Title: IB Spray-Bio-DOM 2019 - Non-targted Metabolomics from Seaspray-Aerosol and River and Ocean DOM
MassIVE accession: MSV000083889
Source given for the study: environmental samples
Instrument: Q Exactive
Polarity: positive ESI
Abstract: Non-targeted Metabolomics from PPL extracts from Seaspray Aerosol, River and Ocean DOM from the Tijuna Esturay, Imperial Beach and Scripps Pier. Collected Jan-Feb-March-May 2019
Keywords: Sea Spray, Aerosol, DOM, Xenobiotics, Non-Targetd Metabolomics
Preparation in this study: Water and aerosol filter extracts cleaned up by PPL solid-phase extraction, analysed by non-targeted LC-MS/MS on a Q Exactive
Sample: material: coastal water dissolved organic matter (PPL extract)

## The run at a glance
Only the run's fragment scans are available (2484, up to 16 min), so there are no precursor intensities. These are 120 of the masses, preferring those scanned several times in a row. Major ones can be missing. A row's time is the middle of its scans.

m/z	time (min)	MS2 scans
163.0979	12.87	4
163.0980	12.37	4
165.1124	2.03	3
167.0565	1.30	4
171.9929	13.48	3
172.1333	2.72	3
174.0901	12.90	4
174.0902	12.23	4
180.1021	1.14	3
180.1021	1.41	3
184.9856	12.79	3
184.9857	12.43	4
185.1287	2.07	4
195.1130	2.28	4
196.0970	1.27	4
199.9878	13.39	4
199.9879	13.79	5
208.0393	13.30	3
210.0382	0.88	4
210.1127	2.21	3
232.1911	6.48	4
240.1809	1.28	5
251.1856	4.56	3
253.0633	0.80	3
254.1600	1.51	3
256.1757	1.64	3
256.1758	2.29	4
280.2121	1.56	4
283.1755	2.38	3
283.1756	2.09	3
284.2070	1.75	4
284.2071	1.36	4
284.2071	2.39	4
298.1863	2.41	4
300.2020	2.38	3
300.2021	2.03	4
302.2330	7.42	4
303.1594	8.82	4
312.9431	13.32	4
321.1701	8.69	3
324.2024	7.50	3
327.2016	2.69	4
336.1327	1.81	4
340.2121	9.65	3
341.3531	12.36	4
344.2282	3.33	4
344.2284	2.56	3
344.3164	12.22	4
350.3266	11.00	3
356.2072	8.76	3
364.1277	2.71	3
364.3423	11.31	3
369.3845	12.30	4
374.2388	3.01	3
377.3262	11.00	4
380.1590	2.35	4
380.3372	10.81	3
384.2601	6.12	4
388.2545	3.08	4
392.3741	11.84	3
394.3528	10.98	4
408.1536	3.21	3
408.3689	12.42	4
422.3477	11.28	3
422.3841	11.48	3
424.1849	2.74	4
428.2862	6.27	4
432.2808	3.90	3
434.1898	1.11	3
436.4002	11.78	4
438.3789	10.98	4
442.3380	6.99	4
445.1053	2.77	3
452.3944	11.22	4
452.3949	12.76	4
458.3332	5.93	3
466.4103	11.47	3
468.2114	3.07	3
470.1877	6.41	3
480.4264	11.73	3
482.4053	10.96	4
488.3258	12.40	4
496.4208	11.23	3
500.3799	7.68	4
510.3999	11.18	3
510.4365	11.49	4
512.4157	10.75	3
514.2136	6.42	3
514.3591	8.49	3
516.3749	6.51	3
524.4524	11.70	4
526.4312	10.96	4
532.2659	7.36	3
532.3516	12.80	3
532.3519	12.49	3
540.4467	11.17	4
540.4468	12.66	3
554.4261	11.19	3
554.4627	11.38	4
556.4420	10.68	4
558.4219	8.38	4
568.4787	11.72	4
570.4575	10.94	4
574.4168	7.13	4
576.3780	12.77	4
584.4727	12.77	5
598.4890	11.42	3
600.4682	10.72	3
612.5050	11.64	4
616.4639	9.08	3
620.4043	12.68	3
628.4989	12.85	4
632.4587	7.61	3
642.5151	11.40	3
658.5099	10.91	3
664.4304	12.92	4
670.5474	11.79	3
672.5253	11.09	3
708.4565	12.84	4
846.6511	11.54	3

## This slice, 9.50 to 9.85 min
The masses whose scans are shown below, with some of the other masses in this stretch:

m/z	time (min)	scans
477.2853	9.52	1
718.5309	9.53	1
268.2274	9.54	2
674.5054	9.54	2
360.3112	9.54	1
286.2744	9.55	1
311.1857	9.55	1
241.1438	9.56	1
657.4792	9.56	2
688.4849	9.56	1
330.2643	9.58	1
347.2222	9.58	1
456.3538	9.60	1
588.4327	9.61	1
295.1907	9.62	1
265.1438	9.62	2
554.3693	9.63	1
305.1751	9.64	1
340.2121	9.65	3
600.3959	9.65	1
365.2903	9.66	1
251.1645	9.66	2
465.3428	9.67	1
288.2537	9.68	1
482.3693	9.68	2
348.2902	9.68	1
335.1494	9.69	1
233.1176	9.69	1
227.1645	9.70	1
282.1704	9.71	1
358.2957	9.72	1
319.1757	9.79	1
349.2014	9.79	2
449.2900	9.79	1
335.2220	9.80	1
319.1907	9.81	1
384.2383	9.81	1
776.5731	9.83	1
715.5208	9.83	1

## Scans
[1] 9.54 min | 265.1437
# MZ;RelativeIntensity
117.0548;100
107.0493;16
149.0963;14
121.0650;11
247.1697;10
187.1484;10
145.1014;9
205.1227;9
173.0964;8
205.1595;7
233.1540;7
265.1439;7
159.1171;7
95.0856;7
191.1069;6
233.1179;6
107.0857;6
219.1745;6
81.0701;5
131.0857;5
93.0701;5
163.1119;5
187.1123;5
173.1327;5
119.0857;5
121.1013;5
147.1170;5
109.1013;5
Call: The ion is C15H21O4+. (p = 1.00).
Assigned peaks:
  81.0701 C6H9+
  93.0701 C7H9+
  95.0856 C7H11+
  107.0493 C7H7O+
  107.0857 C8H11+
  109.1013 C8H13+
  117.0548 C5H9O3+
  119.0857 C9H11+
  121.0650 C8H9O+
  121.1013 C9H13+
  131.0857 C10H11+
  145.1014 C11H13+
  147.1170 C11H15+
  149.0963 C10H13O+
  159.1171 C12H15+
  163.1119 C11H15O+
  173.0964 C12H13O+
  173.1327 C13H17+
  187.1123 C13H15O+
  187.1484 C14H19+
  191.1069 C12H15O2+
  205.1227 C13H17O2+
  233.1179 C14H17O3+
  265.1439 precursor

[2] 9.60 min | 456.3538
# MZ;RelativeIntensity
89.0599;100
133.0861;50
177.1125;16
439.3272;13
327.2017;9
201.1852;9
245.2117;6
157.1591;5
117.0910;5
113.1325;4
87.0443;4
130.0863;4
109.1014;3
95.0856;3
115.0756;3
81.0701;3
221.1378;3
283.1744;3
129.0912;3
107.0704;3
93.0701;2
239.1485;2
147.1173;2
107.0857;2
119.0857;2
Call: Ion C22H50NO8+, likely [M+NH4]+ of C22H46O8; structure open. (p = 0.99). Likely class: Organooxygen compounds.
Possible structures for C22H46O8 [M+NH4]+ (probability):
  0.50 CCCCCCCCOCCOCCOCCOCCOCCOCCOCCO
  0.07 CCCCC(CC)COCCOCCOCCOCCOCCOCCOCCO
  0.43 something else
Assigned peaks:
  87.0443 C4H7O2+
  89.0599 C4H9O2+
  113.1325 C8H17+
  117.0910 C6H13O2+
  157.1591 C10H21O+
  177.1125 C8H17O4+
  201.1852 C12H25O2+
  245.2117 C14H29O3+
  327.2017 C14H31O8+
  439.3272 C22H47O8+

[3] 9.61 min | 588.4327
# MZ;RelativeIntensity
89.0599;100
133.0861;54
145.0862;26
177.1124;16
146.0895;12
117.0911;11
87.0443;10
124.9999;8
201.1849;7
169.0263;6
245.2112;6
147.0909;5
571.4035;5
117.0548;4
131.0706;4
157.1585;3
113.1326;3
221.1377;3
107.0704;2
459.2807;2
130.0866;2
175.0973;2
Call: Ion C28H62NO11+, likely [M+NH4]+ of C28H58O11; structure open. (p = 0.92). Likely class: Organooxygen compounds.
Possible structures for C28H58O11 [M+NH4]+ (probability):
  0.35 CCCCCCCCOCCOCCOCCOCCOCCOCCOCCOCCOCCOCCO
  0.07 CCCCC(CC)COCCOCCOCCOCCOCCOCCOCCOCCOCCOCCO
  0.58 something else
Assigned peaks:
  87.0443 C4H7O2+
  89.0599 C4H9O2+
  117.0548 C5H9O3+
  117.0911 C6H13O2+
  145.0862 C7H13O3+
  177.1124 C8H17O4+
  201.1849 C12H25O2+
  245.2112 C14H29O3+

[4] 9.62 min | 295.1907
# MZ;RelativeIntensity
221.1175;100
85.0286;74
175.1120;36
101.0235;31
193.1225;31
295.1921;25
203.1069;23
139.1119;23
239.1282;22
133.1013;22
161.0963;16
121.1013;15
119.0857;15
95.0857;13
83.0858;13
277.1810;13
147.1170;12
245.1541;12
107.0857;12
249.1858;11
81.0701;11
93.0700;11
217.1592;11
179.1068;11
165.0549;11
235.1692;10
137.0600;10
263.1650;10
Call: Ion C17H27O4+, likely [M+H]+ of C17H26O4; structure open. (p = 0.83).
Assigned peaks:
  81.0701 C6H9+
  83.0858 C6H11+
  85.0286 C4H5O2+
  93.0700 C7H9+
  95.0857 C7H11+
  101.0235 C4H5O3+
  107.0857 C8H11+
  119.0857 C9H11+
  121.1013 C9H13+
  137.0600 C8H9O2+
  139.1119 C9H15O+
  147.1170 C11H15+
  161.0963 C11H13O+
  165.0549 C9H9O3+
  175.1120 C12H15O+
  179.1068 C11H15O2+
  193.1225 C12H17O2+
  217.1592 C15H21O+
  221.1175 C13H17O3+
  235.1692 C15H23O2+
  239.1282 C13H19O4+
  245.1541 C16H21O2+
  249.1858 C16H25O2+
  263.1650 C16H23O3+
  277.1810 C17H25O3+
  295.1921 precursor

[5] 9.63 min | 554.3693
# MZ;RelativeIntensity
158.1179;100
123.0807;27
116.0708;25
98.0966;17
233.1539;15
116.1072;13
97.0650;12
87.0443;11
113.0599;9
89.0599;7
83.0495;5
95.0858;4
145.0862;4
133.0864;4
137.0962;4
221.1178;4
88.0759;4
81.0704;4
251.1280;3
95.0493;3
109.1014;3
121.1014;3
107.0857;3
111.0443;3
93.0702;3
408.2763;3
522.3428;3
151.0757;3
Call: The ion is C30H52NO8+. (p = 0.98). Likely class: Organooxygen compounds.
Assigned peaks:
  83.0495 C5H7O+
  87.0443 C4H7O2+
  95.0858 C7H11+
  97.0650 C6H9O+
  98.0966 C6H12N+
  113.0599 C6H9O2+
  116.0708 C5H10NO2+
  116.1072 C6H14NO+
  123.0807 C8H11O+
  137.0962 C9H13O+
  145.0862 C7H13O3+
  158.1179 C8H16NO2+
  221.1178 C13H17O3+
  233.1539 C15H21O2+

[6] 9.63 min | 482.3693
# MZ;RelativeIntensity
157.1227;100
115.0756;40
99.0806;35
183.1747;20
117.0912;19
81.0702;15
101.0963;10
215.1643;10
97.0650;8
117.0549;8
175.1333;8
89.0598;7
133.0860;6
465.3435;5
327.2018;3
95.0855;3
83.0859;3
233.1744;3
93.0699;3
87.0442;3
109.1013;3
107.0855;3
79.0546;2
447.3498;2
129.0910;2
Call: Ion C24H52NO8+, likely [M+NH4]+ of C24H48O8; structure open. (p = 0.93).
Assigned peaks:
  81.0702 C6H9+
  89.0598 C4H9O2+
  97.0650 C6H9O+
  99.0806 C6H11O+
  101.0963 C6H13O+
  115.0756 C6H11O2+
  117.0549 C5H9O3+
  117.0912 C6H13O2+
  157.1227 C9H17O2+
  175.1333 C9H19O3+
  183.1747 C12H23O+
  215.1643 C12H23O3+
  465.3435 C24H49O8+

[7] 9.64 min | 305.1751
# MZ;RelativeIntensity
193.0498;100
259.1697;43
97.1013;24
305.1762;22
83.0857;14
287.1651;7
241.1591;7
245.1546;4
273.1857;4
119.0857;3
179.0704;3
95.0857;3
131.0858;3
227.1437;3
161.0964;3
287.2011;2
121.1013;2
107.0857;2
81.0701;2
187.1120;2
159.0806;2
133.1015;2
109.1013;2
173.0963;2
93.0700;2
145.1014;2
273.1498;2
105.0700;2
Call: The ion is C18H25O4+. (p = 0.98).
Assigned peaks:
  83.0857 C6H11+
  97.1013 C7H13+
  193.0498 C10H9O4+
  241.1591 C17H21O+
  245.1546 C16H21O2+
  259.1697 C17H23O2+
  287.1651 C18H23O3+
  305.1762 precursor

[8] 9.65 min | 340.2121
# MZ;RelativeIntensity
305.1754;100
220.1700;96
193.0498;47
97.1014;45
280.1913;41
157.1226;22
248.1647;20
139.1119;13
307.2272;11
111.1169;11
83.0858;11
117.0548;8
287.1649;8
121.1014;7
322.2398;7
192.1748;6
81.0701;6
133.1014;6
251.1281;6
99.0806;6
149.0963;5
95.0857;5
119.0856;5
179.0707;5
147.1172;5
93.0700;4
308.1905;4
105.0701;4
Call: The ion is C18H30NO5+. (p = 0.92).
Assigned peaks:
  81.0701 C6H9+
  83.0858 C6H11+
  93.0700 C7H9+
  95.0857 C7H11+
  97.1014 C7H13+
  99.0806 C6H11O+
  105.0701 C8H9+
  111.1169 C8H15+
  117.0548 C5H9O3+
  119.0856 C9H11+
  121.1014 C9H13+
  139.1119 C9H15O+
  147.1172 C11H15+
  149.0963 C10H13O+
  157.1226 C9H17O2+
  179.0707 C10H11O3+
  192.1748 C13H22N+
  220.1700 C14H22NO+
  248.1647 C15H22NO2+
  251.1281 C14H19O4+
  280.1913 C16H26NO3+
  287.1649 C18H23O3+
  305.1754 C18H25O4+

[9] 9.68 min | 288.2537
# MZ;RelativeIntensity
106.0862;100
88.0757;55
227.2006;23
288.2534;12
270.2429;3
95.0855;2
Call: [M+H]+ of C16H33NO3: Lauryl diethanolamide, CCCCCCCCCCCC(=O)N(CCO)CCO, or an isomer much like it. (p = 0.99). Likely class: Fatty Acyls.
Possible structures for C16H33NO3 [M+H]+ (probability):
  0.16 Lauryl diethanolamide, CCCCCCCCCCCC(=O)N(CCO)CCO
  0.84 something else
Assigned peaks:
  88.0757 C4H10NO+
  106.0862 C4H12NO2+
  227.2006 C14H27O2+
  288.2534 precursor

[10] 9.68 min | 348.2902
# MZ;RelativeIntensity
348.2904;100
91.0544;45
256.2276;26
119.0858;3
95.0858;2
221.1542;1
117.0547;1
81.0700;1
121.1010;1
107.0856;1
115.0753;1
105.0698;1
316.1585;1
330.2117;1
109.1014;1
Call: Ion C22H38NO2+, likely [M]+ of C22H38NO2; structure open. (p = 0.94).
Possible structures for C22H38NO2 [M]+ (probability):
  0.19 C[N+](C)(CCCCCCCCCCCCC(=O)O)Cc1ccccc1 (in silico)
  0.81 something else
Assigned peaks:
  91.0544 C7H7+
  119.0858 C9H11+
  256.2276 C15H30NO2+
  348.2904 precursor

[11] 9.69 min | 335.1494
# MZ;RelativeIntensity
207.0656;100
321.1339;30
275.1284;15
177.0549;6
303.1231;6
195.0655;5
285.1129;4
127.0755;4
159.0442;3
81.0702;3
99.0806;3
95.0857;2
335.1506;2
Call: C18H22O6, [M+H]+: COC(=O)CCC(C)=CCc1c(O)c2c(c(C)c1OC)COC2=O or an isomer (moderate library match).
Assigned peaks:
  159.0442 C10H7O2+
  177.0549 C10H9O3+
  195.0655 C10H11O4+
  207.0656 C11H11O4+
  275.1284 C16H19O4+
  285.1129 C17H17O4+
  303.1231 C17H19O5+
  321.1339 C17H21O6+
  335.1506 precursor

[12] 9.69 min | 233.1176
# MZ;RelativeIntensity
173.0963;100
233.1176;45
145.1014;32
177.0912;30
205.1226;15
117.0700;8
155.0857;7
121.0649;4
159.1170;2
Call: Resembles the [M+H-H2O]+ spectrum of Ibuprofen carboxy acid (CC(Cc1ccc(C(C)C(=O)O)cc1)C(=O)O, m/z 219.1016); the precursor differs by +CH2. That gives C14H17O3+. Suggests one more CH2 (methylated form or homolog).
Assigned peaks:
  117.0700 C9H9+
  121.0649 C8H9O+
  145.1014 C11H13+
  155.0857 C12H11+
  159.1170 C12H15+
  173.0963 C12H13O+
  177.0912 C11H13O2+
  205.1226 C13H17O2+
  233.1176 precursor

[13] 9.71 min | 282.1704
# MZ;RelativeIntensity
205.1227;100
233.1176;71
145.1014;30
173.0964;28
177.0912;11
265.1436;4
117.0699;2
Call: The ion is C15H24NO4+. (p = 1.00).
Assigned peaks:
  145.1014 C11H13+
  173.0964 C12H13O+
  177.0912 C11H13O2+
  205.1227 C13H17O2+
  233.1176 C14H17O3+
  265.1436 C15H21O4+

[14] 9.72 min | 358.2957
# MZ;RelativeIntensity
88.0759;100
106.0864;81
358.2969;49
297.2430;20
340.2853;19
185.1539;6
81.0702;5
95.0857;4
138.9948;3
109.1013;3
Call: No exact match. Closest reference: Lauryl diethanolamide, CCCCCCCCCCCC(=O)N(CCO)CCO ([M+H]+ 288.2533), shifted by +70.0419 (+C4H6O). Ion C20H40NO4+, neutral C20H39NO4. The formula is firmer than the structure.
Assigned peaks:
  81.0702 C6H9+
  88.0759 C4H10NO+
  95.0857 C7H11+
  106.0864 C4H12NO2+
  109.1013 C8H13+
  297.2430 C18H33O3+
  340.2853 C20H38NO3+
  358.2969 precursor

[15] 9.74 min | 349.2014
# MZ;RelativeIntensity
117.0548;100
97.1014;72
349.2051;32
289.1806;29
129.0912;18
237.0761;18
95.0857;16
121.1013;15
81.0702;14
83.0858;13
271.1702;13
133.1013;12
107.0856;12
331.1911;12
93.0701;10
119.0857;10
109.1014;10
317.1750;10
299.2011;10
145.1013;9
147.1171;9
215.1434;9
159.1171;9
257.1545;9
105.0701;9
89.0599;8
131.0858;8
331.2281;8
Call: The ion is C20H29O5+. (p = 1.00).
Assigned peaks:
  81.0702 C6H9+
  83.0858 C6H11+
  93.0701 C7H9+
  95.0857 C7H11+
  97.1014 C7H13+
  105.0701 C8H9+
  107.0856 C8H11+
  109.1014 C8H13+
  117.0548 C5H9O3+
  119.0857 C9H11+
  121.1013 C9H13+
  129.0912 C7H13O2+
  131.0858 C10H11+
  145.1013 C11H13+
  147.1171 C11H15+
  159.1171 C12H15+
  215.1434 C15H19O+
  237.0761 C12H13O5+
  257.1545 C17H21O2+
  271.1702 C18H23O2+
  289.1806 C18H25O3+
  317.1750 C19H25O4+
  331.1911 C20H27O4+
  349.2051 precursor

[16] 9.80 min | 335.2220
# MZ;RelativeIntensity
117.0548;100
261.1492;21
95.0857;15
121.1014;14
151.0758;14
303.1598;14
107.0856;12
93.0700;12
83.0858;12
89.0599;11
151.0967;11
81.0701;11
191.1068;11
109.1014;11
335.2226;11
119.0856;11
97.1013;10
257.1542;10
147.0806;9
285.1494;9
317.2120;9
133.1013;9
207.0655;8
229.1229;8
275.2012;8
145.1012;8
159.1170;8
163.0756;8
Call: The ion is C20H31O4+. (p = 1.00).
Assigned peaks:
  81.0701 C6H9+
  83.0858 C6H11+
  93.0700 C7H9+
  95.0857 C7H11+
  97.1013 C7H13+
  107.0856 C8H11+
  109.1014 C8H13+
  117.0548 C5H9O3+
  119.0856 C9H11+
  121.1014 C9H13+
  145.1012 C11H13+
  147.0806 C10H11O+
  151.0758 C9H11O2+
  151.0967 C6H15O4+
  159.1170 C12H15+
  163.0756 C10H11O2+
  191.1068 C12H15O2+
  207.0655 C11H11O4+
  257.1542 C17H21O2+
  261.1492 C16H21O3+
  275.2012 C18H27O2+
  317.2120 C20H29O3+
  335.2226 precursor

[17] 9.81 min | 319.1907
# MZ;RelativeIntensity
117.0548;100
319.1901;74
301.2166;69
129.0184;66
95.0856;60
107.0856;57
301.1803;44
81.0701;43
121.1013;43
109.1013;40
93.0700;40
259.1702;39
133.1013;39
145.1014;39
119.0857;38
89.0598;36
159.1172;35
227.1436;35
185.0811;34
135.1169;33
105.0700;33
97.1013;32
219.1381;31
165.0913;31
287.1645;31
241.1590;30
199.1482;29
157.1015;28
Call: The ion is C19H27O4+. (p = 0.98).
Assigned peaks:
  81.0701 C6H9+
  93.0700 C7H9+
  95.0856 C7H11+
  97.1013 C7H13+
  105.0700 C8H9+
  107.0856 C8H11+
  109.1013 C8H13+
  117.0548 C5H9O3+
  119.0857 C9H11+
  121.1013 C9H13+
  129.0184 C5H5O4+
  135.1169 C10H15+
  145.1014 C11H13+
  157.1015 C12H13+
  159.1172 C12H15+
  165.0913 C10H13O2+
  185.0811 C9H13O4+
  199.1482 C15H19+
  219.1381 C14H19O2+
  227.1436 C16H19O+
  241.1590 C17H21O+
  259.1702 C17H23O2+
  287.1645 C18H23O3+
  301.1803 C19H25O3+
  319.1901 precursor

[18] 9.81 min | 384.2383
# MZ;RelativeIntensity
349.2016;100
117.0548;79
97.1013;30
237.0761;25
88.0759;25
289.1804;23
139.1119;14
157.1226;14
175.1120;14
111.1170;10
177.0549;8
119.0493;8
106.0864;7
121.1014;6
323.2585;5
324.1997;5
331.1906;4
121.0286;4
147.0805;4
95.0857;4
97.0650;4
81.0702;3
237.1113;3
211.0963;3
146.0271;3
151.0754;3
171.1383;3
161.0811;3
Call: The ion is C20H34NO6+. (p = 0.99).
Assigned peaks:
  97.1013 C7H13+
  111.1170 C8H15+
  117.0548 C5H9O3+
  119.0493 C8H7O+
  121.0286 C7H5O2+
  121.1014 C9H13+
  139.1119 C9H15O+
  147.0805 C10H11O+
  157.1226 C9H17O2+
  175.1120 C12H15O+
  177.0549 C10H9O3+
  289.1804 C18H25O3+
  331.1906 C20H27O4+
  349.2016 C20H29O5+

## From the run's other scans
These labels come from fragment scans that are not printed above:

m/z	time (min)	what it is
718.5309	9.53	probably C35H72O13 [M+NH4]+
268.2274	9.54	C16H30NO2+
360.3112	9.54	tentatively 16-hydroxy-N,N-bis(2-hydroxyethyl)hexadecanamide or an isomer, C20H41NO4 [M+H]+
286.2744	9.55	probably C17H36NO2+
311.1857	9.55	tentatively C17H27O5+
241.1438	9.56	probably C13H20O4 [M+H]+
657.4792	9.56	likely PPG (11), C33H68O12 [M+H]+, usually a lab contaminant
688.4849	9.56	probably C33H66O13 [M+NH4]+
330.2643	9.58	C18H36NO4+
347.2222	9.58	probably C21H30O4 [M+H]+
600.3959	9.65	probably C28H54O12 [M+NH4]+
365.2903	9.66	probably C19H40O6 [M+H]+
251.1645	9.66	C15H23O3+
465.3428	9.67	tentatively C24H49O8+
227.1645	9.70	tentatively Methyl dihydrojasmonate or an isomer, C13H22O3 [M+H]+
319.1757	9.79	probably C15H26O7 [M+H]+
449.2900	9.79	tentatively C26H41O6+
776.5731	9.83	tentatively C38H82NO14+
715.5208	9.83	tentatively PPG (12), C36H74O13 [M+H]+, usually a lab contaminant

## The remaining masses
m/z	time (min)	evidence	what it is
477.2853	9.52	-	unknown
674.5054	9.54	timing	probably [M+NH4]+ of the molecule that gives 657.4792 (likely PPG (11)), usually a lab contaminant
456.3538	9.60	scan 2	probably C22H46O8 [M+NH4]+
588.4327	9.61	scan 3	probably C28H58O11 [M+NH4]+
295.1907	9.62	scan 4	probably C17H26O4 [M+H]+
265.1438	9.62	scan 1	C15H21O4+
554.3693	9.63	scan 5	C30H52NO8+
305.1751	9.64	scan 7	C18H25O4+
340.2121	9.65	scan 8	C18H30NO5+
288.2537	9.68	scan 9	Lauryl diethanolamide or an isomer, C16H33NO3 [M+H]+, usually a lab contaminant
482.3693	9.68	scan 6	probably C24H48O8 [M+NH4]+
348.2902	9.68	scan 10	probably C22H38NO2 [M]+
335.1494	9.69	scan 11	tentatively COC(=O)CCC(C)=CCc1c(O)c2c(c(C)c1OC)COC2=O or an isomer, C18H22O6 [M+H]+
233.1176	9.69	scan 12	C14H17O3+
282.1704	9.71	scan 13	C15H24NO4+
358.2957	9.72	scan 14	probably C20H39NO4 [M+H]+
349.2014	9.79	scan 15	C20H29O5+
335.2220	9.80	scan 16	C20H31O4+
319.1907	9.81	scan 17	C19H27O4+
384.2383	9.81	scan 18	C20H34NO6+

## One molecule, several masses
- At 9.56 min, 2 masses probably come from one molecule, likely PPG (11) (C33H68O12), usually a lab contaminant: 657.4792 [M+H]+ and 674.5054 [M+NH4]+.